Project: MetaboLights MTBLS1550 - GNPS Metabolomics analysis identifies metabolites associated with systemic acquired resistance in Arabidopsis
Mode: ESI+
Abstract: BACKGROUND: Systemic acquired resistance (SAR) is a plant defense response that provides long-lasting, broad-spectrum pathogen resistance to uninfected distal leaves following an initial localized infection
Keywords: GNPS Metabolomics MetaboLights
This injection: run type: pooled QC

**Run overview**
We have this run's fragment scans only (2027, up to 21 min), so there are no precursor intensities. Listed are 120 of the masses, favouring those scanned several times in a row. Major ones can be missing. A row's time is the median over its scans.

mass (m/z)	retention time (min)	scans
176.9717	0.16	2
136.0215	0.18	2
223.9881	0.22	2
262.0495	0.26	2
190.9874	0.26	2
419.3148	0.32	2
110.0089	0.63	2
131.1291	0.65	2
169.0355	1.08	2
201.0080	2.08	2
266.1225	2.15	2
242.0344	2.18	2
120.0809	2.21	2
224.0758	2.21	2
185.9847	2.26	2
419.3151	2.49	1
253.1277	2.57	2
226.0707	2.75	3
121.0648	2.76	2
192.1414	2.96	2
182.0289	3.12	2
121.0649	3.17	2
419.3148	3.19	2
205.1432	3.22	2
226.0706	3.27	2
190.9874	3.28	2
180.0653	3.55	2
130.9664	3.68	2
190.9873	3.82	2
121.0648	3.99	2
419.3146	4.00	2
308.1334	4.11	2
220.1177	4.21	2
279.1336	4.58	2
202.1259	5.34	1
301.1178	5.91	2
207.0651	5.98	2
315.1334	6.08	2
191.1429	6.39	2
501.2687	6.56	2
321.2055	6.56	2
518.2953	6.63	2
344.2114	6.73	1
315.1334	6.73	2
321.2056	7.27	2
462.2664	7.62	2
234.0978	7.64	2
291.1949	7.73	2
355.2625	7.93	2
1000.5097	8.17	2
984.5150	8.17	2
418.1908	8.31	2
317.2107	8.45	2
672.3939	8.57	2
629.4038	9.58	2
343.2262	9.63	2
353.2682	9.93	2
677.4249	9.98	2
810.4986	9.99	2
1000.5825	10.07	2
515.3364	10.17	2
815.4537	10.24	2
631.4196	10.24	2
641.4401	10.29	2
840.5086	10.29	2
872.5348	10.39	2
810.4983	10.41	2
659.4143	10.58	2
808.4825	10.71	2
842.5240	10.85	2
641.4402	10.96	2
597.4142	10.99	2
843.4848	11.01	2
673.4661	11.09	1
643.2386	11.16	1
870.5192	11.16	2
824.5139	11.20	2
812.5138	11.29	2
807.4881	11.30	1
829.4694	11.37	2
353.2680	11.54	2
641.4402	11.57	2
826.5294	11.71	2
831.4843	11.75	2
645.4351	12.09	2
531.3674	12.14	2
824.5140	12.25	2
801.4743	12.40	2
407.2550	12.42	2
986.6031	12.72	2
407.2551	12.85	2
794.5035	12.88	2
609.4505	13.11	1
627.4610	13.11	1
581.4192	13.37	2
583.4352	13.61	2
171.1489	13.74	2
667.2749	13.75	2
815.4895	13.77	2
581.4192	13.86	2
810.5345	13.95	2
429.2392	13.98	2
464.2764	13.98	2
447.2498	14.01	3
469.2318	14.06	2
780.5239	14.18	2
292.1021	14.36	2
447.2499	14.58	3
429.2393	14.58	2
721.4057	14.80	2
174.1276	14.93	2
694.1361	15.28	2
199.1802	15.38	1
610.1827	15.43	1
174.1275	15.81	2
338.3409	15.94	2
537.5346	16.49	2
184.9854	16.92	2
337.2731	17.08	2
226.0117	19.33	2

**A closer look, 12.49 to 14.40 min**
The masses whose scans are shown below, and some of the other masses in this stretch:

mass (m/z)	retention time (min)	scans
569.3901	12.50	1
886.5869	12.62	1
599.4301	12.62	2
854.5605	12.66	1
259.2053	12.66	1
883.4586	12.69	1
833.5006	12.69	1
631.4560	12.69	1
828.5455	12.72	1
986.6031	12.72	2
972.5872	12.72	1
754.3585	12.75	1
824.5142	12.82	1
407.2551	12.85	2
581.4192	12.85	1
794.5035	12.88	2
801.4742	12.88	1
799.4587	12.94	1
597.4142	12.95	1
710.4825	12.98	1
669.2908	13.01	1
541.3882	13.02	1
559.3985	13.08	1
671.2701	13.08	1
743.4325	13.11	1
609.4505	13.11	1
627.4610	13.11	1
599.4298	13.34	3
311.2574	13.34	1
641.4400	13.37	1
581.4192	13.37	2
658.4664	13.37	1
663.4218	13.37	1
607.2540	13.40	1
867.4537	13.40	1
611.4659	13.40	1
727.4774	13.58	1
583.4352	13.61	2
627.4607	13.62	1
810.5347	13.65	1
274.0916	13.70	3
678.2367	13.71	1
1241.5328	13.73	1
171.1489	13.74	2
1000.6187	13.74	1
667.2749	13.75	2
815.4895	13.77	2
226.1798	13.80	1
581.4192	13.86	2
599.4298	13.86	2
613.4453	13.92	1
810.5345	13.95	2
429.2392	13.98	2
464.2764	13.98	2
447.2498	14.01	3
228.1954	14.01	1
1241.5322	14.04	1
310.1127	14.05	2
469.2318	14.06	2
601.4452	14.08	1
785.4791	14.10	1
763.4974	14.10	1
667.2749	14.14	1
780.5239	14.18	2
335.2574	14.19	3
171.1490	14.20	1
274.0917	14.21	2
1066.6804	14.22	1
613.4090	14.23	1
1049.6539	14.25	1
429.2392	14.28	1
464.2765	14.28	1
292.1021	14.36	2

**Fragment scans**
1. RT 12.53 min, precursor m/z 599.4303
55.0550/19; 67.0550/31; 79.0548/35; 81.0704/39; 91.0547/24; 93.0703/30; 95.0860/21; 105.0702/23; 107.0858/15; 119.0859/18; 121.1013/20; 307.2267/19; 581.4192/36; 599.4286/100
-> Tentative composition C37H59O6+. (p = 0.56).
Peak formulas, by exact mass: 599.4286: C37H59O6+ (precursor) | 307.2267: C19H31O3+ | 121.1013: C9H13+ | 119.0859: C9H11+ | 107.0858: C8H11+ | 105.0702: C8H9+ | 95.0860: C7H11+ | 93.0703: C7H9+ | 91.0547: C7H7+ | 81.0704: C6H9+ | 79.0548: C6H7+ | 67.0550: C5H7+ | 55.0550: C4H7+

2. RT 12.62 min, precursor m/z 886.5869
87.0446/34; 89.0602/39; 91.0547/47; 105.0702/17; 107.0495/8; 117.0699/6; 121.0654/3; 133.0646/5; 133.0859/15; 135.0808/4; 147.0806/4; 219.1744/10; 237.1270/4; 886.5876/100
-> C47H84NO14+; most likely C47H80O14 as [M+NH4]+. No structure assigned. (p = 0.76).
Peak formulas, by exact mass: 886.5876: C47H84NO14+ (precursor) | 237.1270: C17H17O+ | 219.1744: C15H23O+ | 147.0806: C10H11O+ | 135.0808: C9H11O+ | 133.0646: C9H9O+ | 121.0654: C8H9O+ | 117.0699: C9H9+ | 107.0495: C7H7O+ | 105.0702: C8H9+ | 91.0547: C7H7+ | 87.0446: C4H7O2+

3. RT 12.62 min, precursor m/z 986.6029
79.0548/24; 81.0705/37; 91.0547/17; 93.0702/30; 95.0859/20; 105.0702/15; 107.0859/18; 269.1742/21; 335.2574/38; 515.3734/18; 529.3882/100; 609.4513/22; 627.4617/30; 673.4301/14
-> Low-mass fragments fit 107.0859 C8H11+, 105.0702 C8H9+, 95.0859 C7H11+, 93.0702 C7H9+, 91.0547 C7H7+, 81.0705 C6H9+, 79.0548 C6H7+. Formula: undetermined. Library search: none.

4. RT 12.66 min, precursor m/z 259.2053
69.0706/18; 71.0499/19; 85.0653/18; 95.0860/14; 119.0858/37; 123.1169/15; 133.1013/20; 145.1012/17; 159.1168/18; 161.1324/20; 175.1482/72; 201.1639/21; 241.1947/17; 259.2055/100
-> The ion is C18H27O+. (p = 1.00).
Peak formulas, by exact mass: 259.2055: C18H27O+ (precursor) | 241.1947: C18H25+ | 201.1639: C15H21+ | 175.1482: C13H19+ | 161.1324: C12H17+ | 159.1168: C12H15+ | 145.1012: C11H13+ | 133.1013: C10H13+ | 123.1169: C9H15+ | 119.0858: C9H11+ | 95.0860: C7H11+ | 85.0653: C5H9O+ | 71.0499: C4H7O+ | 69.0706: C5H9+

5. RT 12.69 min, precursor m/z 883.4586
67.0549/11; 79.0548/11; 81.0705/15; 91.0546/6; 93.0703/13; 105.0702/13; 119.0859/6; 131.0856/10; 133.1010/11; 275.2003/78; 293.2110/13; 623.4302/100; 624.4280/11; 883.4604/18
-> Low-mass fragments fit 133.1010 C10H13+, 131.0856 C10H11+, 119.0859 C9H11+, 105.0702 C8H9+, 93.0703 C7H9+, 91.0546 C7H7+, 81.0705 C6H9+, 79.0548 C6H7+, 67.0549 C5H7+. Formula: undetermined. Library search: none.

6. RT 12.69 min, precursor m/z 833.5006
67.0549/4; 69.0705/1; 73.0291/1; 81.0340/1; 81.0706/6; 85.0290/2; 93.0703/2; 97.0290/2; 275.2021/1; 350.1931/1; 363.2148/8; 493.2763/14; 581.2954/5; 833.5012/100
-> Low-mass fragments fit 97.0290 C5H5O2+, 93.0703 C7H9+, 85.0290 C4H5O2+, 81.0706 C6H9+, 81.0340 C5H5O+, 73.0291 C3H5O2+, 69.0705 C5H9+, 67.0549 C5H7+. Formula: undetermined. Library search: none.

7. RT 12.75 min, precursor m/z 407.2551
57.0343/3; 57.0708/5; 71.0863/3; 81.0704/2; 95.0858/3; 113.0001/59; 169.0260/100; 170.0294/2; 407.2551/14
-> C20H40O6P+; most likely C20H39O6P as [M+H]+. No structure assigned. (p = 0.81).
Possible structures (probability): CCCCCCCCCCCCCCCC(=O)OCC1COP(=O)(OC)O1 as [M+H]+ (in silico) (16%) | CCCCCCCCCCCCCCCC(=O)OCC(O)COP(=O)(O)OC as [M+H-H2O]+ (9%) | other (75%)
Peak formulas, by exact mass: 407.2551: C20H40O6P+ (precursor) | 169.0260: C4H10O5P+ | 113.0001: CH6O4P+ | 57.0708: C4H9+

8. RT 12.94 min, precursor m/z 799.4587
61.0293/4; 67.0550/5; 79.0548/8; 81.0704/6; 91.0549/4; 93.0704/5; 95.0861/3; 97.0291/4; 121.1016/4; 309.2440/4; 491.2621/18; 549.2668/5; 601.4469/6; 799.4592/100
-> C43H68NaO12+; most likely C43H68O12 as [M+Na]+. No structure assigned. This ion alone may not settle the call. (p = 0.83).
Peak formulas, by exact mass: 799.4592: C43H68NaO12+ (precursor) | 549.2668: C27H42NaO10+ | 491.2621: C25H40NaO8+ | 309.2440: C19H33O3+ | 121.1016: C9H13+ | 97.0291: C5H5O2+ | 95.0861: C7H11+ | 93.0704: C7H9+ | 91.0549: C7H7+ | 81.0704: C6H9+ | 79.0548: C6H7+ | 67.0550: C5H7+ | 61.0293: C2H5O2+

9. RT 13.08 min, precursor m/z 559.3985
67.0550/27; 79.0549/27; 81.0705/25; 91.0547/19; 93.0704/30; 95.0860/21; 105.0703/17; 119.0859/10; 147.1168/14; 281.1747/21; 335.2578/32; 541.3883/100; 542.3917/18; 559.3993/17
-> Tentative composition C34H55O6+. (p = 0.81).
Peak formulas, by exact mass: 559.3993: C34H55O6+ (precursor) | 541.3883: C34H53O5+ | 335.2578: C21H35O3+ | 281.1747: C16H25O4+ | 147.1168: C11H15+ | 119.0859: C9H11+ | 105.0703: C8H9+ | 95.0860: C7H11+ | 93.0704: C7H9+ | 91.0547: C7H7+ | 81.0705: C6H9+ | 79.0549: C6H7+ | 67.0550: C5H7+

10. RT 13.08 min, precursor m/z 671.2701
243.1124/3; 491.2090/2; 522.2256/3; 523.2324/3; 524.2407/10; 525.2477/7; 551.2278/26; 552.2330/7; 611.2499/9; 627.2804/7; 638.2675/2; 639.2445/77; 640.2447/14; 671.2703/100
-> Losses from the precursor: C2H4O2 to 611.2499. Candidate ion formulas, none certain: C33H45ClN2NaO9+ 0.11. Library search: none.

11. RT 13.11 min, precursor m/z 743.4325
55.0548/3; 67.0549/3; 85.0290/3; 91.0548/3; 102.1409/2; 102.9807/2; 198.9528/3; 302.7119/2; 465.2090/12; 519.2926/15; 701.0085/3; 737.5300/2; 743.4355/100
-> Tentative composition C40H64NaO11+. (p = 0.55).
Peak formulas, by exact mass: 743.4355: C40H64NaO11+ (precursor) | 519.2926: C27H44NaO8+ | 465.2090: C22H34NaO9+ | 91.0548: C7H7+ | 85.0290: C4H5O2+ | 67.0549: C5H7+ | 55.0548: C4H7+

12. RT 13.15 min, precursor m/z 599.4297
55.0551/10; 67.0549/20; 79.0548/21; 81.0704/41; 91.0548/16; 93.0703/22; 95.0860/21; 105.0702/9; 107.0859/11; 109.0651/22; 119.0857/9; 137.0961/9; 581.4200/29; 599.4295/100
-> Tentative composition C37H59O6+. (p = 0.56).
Peak formulas, by exact mass: 599.4295: C37H59O6+ (precursor) | 581.4200: C37H57O5+ | 137.0961: C9H13O+ | 119.0857: C9H11+ | 109.0651: C7H9O+ | 107.0859: C8H11+ | 105.0702: C8H9+ | 95.0860: C7H11+ | 93.0703: C7H9+ | 91.0548: C7H7+ | 81.0704: C6H9+ | 79.0548: C6H7+ | 67.0549: C5H7+ | 55.0551: C4H7+

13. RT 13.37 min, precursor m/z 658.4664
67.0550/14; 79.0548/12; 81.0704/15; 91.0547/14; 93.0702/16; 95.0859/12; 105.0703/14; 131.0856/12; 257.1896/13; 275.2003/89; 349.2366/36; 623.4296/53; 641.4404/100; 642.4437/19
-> C39H64NO7+; most likely C39H60O7 as [M+NH4]+. No structure assigned. (p = 0.97).
Possible structures for C39H60O7 [M+NH4]+ (probability): CCC=CCC1C(=O)C=CC1CCCCCCCC(=O)OCC(CO)OC(=O)CCCCCCCC1C=CC(=O)C1CC=CCC (in silico) (8%) | CCC=CCC1C(=O)C=CC1CCCCCCCC(=O)OCC(O)COC(=O)CCCCCCCC1C=CC(=O)C1CC=CCC (in silico) (3%) | other (89%)
Peak formulas, by exact mass: 641.4404: C39H61O7+ | 275.2003: C18H27O2+ | 131.0856: C10H11+ | 105.0703: C8H9+ | 95.0859: C7H11+ | 93.0702: C7H9+ | 91.0547: C7H7+ | 81.0704: C6H9+ | 79.0548: C6H7+ | 67.0550: C5H7+

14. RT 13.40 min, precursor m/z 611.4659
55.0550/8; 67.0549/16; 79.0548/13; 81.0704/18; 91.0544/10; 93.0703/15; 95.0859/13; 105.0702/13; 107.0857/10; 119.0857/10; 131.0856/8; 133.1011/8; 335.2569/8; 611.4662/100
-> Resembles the [M+H]+ spectrum of DG 36:6 (m/z 613.4827); the precursor differs by -H2. Formula C39H62O5, [M+H]+. Suggests two fewer hydrogens (one more ring or double bond). The link is tentative.
Peak formulas, by exact mass: 611.4662: C39H63O5+ (precursor) | 133.1011: C10H13+ | 131.0856: C10H11+ | 119.0857: C9H11+ | 107.0857: C8H11+ | 105.0702: C8H9+ | 95.0859: C7H11+ | 93.0703: C7H9+ | 91.0544: C7H7+ | 81.0704: C6H9+ | 79.0548: C6H7+ | 67.0549: C5H7+ | 55.0550: C4H7+

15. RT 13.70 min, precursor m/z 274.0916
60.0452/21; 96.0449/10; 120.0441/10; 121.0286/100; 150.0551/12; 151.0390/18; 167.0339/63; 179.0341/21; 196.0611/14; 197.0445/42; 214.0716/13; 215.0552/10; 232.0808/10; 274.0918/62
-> The ion is C11H16NO7+. (p = 1.00).
Peak formulas, by exact mass: 274.0918: C11H16NO7+ (precursor) | 215.0552: C9H11O6+ | 214.0716: C9H12NO5+ | 197.0445: C9H9O5+ | 196.0611: C9H10NO4+ | 179.0341: C9H7O4+ | 167.0339: C8H7O4+ | 151.0390: C8H7O3+ | 150.0551: C8H8NO2+ | 121.0286: C7H5O2+ | 120.0441: C7H6NO+ | 96.0449: C5H6NO+ | 60.0452: C2H6NO+

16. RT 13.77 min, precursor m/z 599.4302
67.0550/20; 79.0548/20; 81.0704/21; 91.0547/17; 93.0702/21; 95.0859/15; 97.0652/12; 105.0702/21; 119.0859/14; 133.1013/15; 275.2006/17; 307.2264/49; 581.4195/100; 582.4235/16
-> Tentative composition C37H59O6+. (p = 0.56).
Peak formulas, by exact mass: 581.4195: C37H57O5+ | 275.2006: C18H27O2+ | 133.1013: C10H13+ | 119.0859: C9H11+ | 105.0702: C8H9+ | 97.0652: C6H9O+ | 95.0859: C7H11+ | 93.0702: C7H9+ | 91.0547: C7H7+ | 81.0704: C6H9+ | 79.0548: C6H7+ | 67.0550: C5H7+

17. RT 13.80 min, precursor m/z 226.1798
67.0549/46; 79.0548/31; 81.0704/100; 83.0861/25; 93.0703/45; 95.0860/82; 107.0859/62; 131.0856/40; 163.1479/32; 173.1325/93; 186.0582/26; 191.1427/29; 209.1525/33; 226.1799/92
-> The ion is C13H24NO2+. (p = 1.00).
Peak formulas, by exact mass: 226.1799: C13H24NO2+ (precursor) | 191.1427: C13H19O+ | 173.1325: C13H17+ | 163.1479: C12H19+ | 131.0856: C10H11+ | 107.0859: C8H11+ | 95.0860: C7H11+ | 93.0703: C7H9+ | 83.0861: C6H11+ | 81.0704: C6H9+ | 79.0548: C6H7+ | 67.0549: C5H7+

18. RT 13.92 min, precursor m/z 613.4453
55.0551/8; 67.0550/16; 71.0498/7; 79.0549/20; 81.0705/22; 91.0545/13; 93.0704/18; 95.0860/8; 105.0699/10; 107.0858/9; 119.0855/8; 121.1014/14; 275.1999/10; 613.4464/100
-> The ion is C38H61O6+. (p = 1.00).
Peak formulas, by exact mass: 613.4464: C38H61O6+ (precursor) | 121.1014: C9H13+ | 119.0855: C9H11+ | 107.0858: C8H11+ | 105.0699: C8H9+ | 95.0860: C7H11+ | 93.0704: C7H9+ | 91.0545: C7H7+ | 81.0705: C6H9+ | 79.0549: C6H7+ | 71.0498: C4H7O+ | 67.0550: C5H7+ | 55.0551: C4H7+

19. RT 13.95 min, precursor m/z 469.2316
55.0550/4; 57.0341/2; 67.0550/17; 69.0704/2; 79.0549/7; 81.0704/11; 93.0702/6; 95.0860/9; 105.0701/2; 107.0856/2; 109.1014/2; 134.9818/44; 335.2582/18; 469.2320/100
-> C22H39NaO7P+; most likely C22H39O7P as [M+Na]+. No structure assigned. (p = 0.93).
Peak formulas, by exact mass: 469.2320: C22H39NaO7P+ (precursor) | 335.2582: C21H35O3+ | 134.9818: CH5NaO4P+ | 107.0856: C8H11+ | 105.0701: C8H9+ | 95.0860: C7H11+ | 93.0702: C7H9+ | 81.0704: C6H9+ | 79.0549: C6H7+ | 69.0704: C5H9+ | 67.0550: C5H7+ | 57.0341: C3H5O+ | 55.0550: C4H7+

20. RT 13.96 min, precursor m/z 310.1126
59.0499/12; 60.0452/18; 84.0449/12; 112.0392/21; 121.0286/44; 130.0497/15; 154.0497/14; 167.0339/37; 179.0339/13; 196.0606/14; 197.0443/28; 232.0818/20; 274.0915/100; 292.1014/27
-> C11H20NO9+; most likely C11H19NO9 as [M+H]+. No structure assigned. (p = 0.97).
Peak formulas, by exact mass: 232.0818: C9H14NO6+ | 197.0443: C9H9O5+ | 196.0606: C9H10NO4+ | 179.0339: C9H7O4+ | 167.0339: C8H7O4+ | 154.0497: C7H8NO3+ | 130.0497: C5H8NO3+ | 121.0286: C7H5O2+ | 112.0392: C5H6NO2+ | 84.0449: C4H6NO+ | 60.0452: C2H6NO+ | 59.0499: C3H7O+

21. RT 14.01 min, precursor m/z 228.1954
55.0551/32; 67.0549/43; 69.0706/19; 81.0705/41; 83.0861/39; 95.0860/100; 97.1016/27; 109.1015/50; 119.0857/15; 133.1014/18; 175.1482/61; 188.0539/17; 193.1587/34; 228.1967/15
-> The ion is C13H26NO2+. (p = 1.00).
Peak formulas, by exact mass: 228.1967: C13H26NO2+ (precursor) | 193.1587: C13H21O+ | 175.1482: C13H19+ | 133.1014: C10H13+ | 119.0857: C9H11+ | 109.1015: C8H13+ | 97.1016: C7H13+ | 95.0860: C7H11+ | 83.0861: C6H11+ | 81.0705: C6H9+ | 69.0706: C5H9+ | 67.0549: C5H7+ | 55.0551: C4H7+

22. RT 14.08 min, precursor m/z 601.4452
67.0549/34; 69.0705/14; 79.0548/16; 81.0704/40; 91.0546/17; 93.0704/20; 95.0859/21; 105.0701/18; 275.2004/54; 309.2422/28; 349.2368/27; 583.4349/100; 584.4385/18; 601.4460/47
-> Tentative composition C37H61O6+. (p = 0.53).
Peak formulas, by exact mass: 601.4460: C37H61O6+ (precursor) | 309.2422: C19H33O3+ | 275.2004: C18H27O2+ | 105.0701: C8H9+ | 95.0859: C7H11+ | 93.0704: C7H9+ | 91.0546: C7H7+ | 81.0704: C6H9+ | 79.0548: C6H7+ | 69.0705: C5H9+ | 67.0549: C5H7+

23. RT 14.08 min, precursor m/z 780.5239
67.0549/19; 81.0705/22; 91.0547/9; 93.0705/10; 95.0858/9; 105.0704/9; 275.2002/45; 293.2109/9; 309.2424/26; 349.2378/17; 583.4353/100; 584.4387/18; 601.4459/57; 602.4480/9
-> Low-mass fragments fit 105.0704 C8H9+, 95.0858 C7H11+, 93.0705 C7H9+, 91.0547 C7H7+, 81.0705 C6H9+, 67.0549 C5H7+. Formula: undetermined. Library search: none.

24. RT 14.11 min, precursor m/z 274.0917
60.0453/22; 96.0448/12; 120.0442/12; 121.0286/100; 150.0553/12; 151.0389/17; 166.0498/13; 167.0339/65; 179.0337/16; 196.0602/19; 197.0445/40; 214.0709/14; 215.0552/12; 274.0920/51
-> The ion is C11H16NO7+. (p = 1.00).
Peak formulas, by exact mass: 274.0920: C11H16NO7+ (precursor) | 215.0552: C9H11O6+ | 214.0709: C9H12NO5+ | 197.0445: C9H9O5+ | 196.0602: C9H10NO4+ | 179.0337: C9H7O4+ | 167.0339: C8H7O4+ | 166.0498: C8H8NO3+ | 151.0389: C8H7O3+ | 150.0553: C8H8NO2+ | 121.0286: C7H5O2+ | 120.0442: C7H6NO+ | 96.0448: C5H6NO+ | 60.0453: C2H6NO+

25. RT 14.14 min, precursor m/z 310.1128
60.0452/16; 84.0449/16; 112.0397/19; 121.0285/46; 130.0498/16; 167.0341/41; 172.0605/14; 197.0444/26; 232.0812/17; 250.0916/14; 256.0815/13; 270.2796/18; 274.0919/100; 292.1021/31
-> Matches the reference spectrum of N-acetylneuraminate. Formula C11H19NO9, ion [M+H]+, structure CC(=O)NC1C(O)CC(O)(C(=O)O)OC1C(O)C(O)CO. Alternative with the same formula: Aceneuramic acid (CC(=O)NC(C(O)CC(=O)C(=O)O)C(O)C(O)C(O)CO).
Peak formulas, by exact mass: 274.0919: C11H16NO7+ | 256.0815: C11H14NO6+ | 232.0812: C9H14NO6+ | 197.0444: C9H9O5+ | 172.0605: C7H10NO4+ | 167.0341: C8H7O4+ | 130.0498: C5H8NO3+ | 121.0285: C7H5O2+ | 112.0397: C5H6NO2+ | 84.0449: C4H6NO+ | 60.0452: C2H6NO+

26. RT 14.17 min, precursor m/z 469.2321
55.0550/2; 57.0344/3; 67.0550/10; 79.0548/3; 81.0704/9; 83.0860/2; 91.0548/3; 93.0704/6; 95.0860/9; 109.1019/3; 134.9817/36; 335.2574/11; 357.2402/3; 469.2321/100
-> C22H39NaO7P+; most likely C22H39O7P as [M+Na]+. No structure assigned. (p = 0.93).
Peak formulas, by exact mass: 469.2321: C22H39NaO7P+ (precursor) | 335.2574: C19H36NaO3+ | 134.9817: CH5NaO4P+ | 109.1019: C8H13+ | 95.0860: C7H11+ | 93.0704: C7H9+ | 91.0548: C7H7+ | 83.0860: C6H11+ | 81.0704: C6H9+ | 79.0548: C6H7+ | 67.0550: C5H7+ | 57.0344: C3H5O+ | 55.0550: C4H7+

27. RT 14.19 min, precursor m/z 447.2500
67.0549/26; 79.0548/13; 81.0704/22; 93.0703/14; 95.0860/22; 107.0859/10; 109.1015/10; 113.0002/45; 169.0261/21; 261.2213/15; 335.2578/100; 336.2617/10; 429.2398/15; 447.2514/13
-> This mass peaks at the same time as that of scan 19, and together they fit one molecule, C22H39O7P, as [M+Na]+ there and [M+H]+ here. The ion is then C22H40O7P+.
Possible structures for C22H39O7P [M+H]+ (probability): CCC=CCC=CCC=CCCCCCCCC(=O)OCC(O)COP(=O)(O)OC (in silico) (11%) | CCC=CCC=CCC=CCCCCCCCC(=O)OC(CO)COP(=O)(O)OC (in silico) (4%) | other (85%)
Peak formulas, by exact mass: 447.2514: C22H40O7P+ (precursor) | 429.2398: C22H38O6P+ | 335.2578: C21H35O3+ | 261.2213: C18H29O+ | 169.0261: C4H10O5P+ | 113.0002: CH6O4P+ | 109.1015: C8H13+ | 107.0859: C8H11+ | 95.0860: C7H11+ | 93.0703: C7H9+ | 81.0704: C6H9+ | 79.0548: C6H7+ | 67.0549: C5H7+

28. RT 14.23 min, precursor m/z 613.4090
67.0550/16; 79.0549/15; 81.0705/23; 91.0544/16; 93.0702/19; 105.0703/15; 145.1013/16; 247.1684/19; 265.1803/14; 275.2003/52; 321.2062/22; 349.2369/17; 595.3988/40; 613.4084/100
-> Precursor ion composition C37H57O7+; no structure assigned.
Peak formulas, by exact mass: 613.4084: C37H57O7+ (precursor) | 595.3988: C37H55O6+ | 321.2062: C19H29O4+ | 275.2003: C18H27O2+ | 265.1803: C16H25O3+ | 145.1013: C11H13+ | 105.0703: C8H9+ | 93.0702: C7H9+ | 91.0544: C7H7+ | 81.0705: C6H9+ | 79.0549: C6H7+ | 67.0550: C5H7+

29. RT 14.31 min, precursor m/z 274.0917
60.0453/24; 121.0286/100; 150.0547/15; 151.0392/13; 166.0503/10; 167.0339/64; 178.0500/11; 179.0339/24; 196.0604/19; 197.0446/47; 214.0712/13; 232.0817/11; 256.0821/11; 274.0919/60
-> The ion is C11H16NO7+. (p = 1.00).
Peak formulas, by exact mass: 274.0919: C11H16NO7+ (precursor) | 256.0821: C11H14NO6+ | 232.0817: C9H14NO6+ | 214.0712: C9H12NO5+ | 197.0446: C9H9O5+ | 196.0604: C9H10NO4+ | 179.0339: C9H7O4+ | 178.0500: C9H8NO3+ | 167.0339: C8H7O4+ | 166.0503: C8H8NO3+ | 151.0392: C8H7O3+ | 150.0547: C8H8NO2+ | 121.0286: C7H5O2+ | 60.0453: C2H6NO+

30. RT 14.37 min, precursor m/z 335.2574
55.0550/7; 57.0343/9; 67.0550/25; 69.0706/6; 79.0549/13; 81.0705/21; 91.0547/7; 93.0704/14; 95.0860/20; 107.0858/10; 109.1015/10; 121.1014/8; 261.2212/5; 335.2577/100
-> Tentatively the lipid MG 18:3 (C21H36O4, [M+H-H2O]+). (p = 0.51).
Peak formulas, by exact mass: 335.2577: C21H35O3+ (precursor) | 261.2212: C18H29O+ | 121.1014: C9H13+ | 109.1015: C8H13+ | 107.0858: C8H11+ | 95.0860: C7H11+ | 93.0704: C7H9+ | 91.0547: C7H7+ | 81.0705: C6H9+ | 79.0549: C6H7+ | 69.0706: C5H9+ | 67.0550: C5H7+ | 57.0343: C3H5O+ | 55.0550: C4H7+

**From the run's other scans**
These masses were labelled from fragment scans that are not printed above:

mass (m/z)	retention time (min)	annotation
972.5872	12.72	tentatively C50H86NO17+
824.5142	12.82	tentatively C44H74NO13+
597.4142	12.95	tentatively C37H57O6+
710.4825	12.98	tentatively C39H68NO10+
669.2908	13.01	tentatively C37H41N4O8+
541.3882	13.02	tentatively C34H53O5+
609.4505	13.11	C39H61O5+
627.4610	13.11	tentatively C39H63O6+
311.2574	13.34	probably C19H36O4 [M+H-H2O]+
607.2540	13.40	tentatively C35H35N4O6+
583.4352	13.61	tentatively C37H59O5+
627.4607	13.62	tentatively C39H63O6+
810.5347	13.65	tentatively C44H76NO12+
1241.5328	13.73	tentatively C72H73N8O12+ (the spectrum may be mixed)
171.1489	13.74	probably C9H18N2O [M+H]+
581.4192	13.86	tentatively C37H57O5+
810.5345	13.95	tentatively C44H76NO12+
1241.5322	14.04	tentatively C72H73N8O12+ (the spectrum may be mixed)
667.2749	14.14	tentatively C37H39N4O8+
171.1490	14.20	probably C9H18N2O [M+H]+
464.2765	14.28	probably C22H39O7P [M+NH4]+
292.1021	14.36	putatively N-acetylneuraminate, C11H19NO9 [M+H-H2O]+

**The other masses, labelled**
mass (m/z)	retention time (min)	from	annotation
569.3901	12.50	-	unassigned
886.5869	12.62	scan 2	probably C47H80O14 [M+NH4]+
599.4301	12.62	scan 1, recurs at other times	tentatively C37H59O6+ (perhaps background, or a peak's tail)
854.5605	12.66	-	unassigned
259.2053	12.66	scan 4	C18H27O+
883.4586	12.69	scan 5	unassigned
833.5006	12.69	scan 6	unassigned
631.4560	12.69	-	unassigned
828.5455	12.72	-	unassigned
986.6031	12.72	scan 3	unassigned
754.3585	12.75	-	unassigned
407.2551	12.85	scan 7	probably C20H39O6P [M+H]+
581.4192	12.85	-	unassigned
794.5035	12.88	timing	probably [M+NH4]+ of the molecule that gives 799.4587 (C43H68O12)
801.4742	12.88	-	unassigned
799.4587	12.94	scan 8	probably C43H68O12 [M+Na]+
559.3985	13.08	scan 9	tentatively C34H55O6+
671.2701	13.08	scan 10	unassigned
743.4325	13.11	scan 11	tentatively C40H64NaO11+
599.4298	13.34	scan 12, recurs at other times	tentatively C37H59O6+ (perhaps background, or a peak's tail)
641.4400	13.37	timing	probably [M+H]+ of the molecule that gives 658.4664 (C39H60O7)
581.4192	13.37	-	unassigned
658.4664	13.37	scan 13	probably C39H60O7 [M+NH4]+
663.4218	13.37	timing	probably [M+Na]+ of the molecule that gives 658.4664 (C39H60O7)
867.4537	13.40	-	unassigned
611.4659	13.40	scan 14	probably C39H62O5 [M+H]+
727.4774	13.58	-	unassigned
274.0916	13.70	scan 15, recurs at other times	C11H16NO7+ (perhaps background, or a peak's tail)
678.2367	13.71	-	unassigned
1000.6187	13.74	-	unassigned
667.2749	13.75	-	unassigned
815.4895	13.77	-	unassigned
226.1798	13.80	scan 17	C13H24NO2+
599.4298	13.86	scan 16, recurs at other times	tentatively C37H59O6+ (perhaps background, or a peak's tail)
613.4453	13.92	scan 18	C38H61O6+
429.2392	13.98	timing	probably [M+H-H2O]+ of the molecule that gives 447.2498 (C22H39O7P)
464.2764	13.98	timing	probably [M+NH4]+ of the molecule that gives 447.2498 (C22H39O7P)
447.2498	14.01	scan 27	probably C22H39O7P [M+H]+
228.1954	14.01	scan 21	C13H26NO2+
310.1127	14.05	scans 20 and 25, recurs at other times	putatively N-acetylneuraminate or an isomer, C11H19NO9 [M+H]+ (perhaps background, or a peak's tail)
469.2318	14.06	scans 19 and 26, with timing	probably [M+Na]+ of the molecule that gives 447.2498 (C22H39O7P)
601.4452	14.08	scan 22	tentatively C37H61O6+
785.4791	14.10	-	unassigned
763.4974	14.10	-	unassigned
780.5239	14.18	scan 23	unassigned
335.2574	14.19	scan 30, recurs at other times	tentatively MG 18:3, C21H36O4 [M+H-H2O]+ (perhaps background, or a peak's tail)
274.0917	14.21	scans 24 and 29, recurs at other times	C11H16NO7+ (perhaps background, or a peak's tail)
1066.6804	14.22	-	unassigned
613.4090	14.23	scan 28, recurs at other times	C37H57O7+ (perhaps background, or a peak's tail)
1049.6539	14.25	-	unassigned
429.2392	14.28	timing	probably [M+H-H2O]+ of the molecule that gives 464.2765 (C22H39O7P)

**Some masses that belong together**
- At 12.94 min, 2 masses probably come from one molecule, C43H68O12: 799.4587 [M+Na]+ and 794.5035 [M+NH4]+.
- At 13.37 min, 3 masses probably come from one molecule, C39H60O7: 658.4664 [M+NH4]+, 641.4400 [M+H]+ and 663.4218 [M+Na]+.
- At 14.01 min, 4 masses probably come from one molecule, C22H39O7P: 447.2498 [M+H]+, 469.2318 [M+Na]+, 464.2764 [M+NH4]+ and 429.2392 [M+H-H2O]+.
- At 14.28 min, 2 masses probably come from one molecule, C22H39O7P: 464.2765 [M+NH4]+ and 429.2392 [M+H-H2O]+.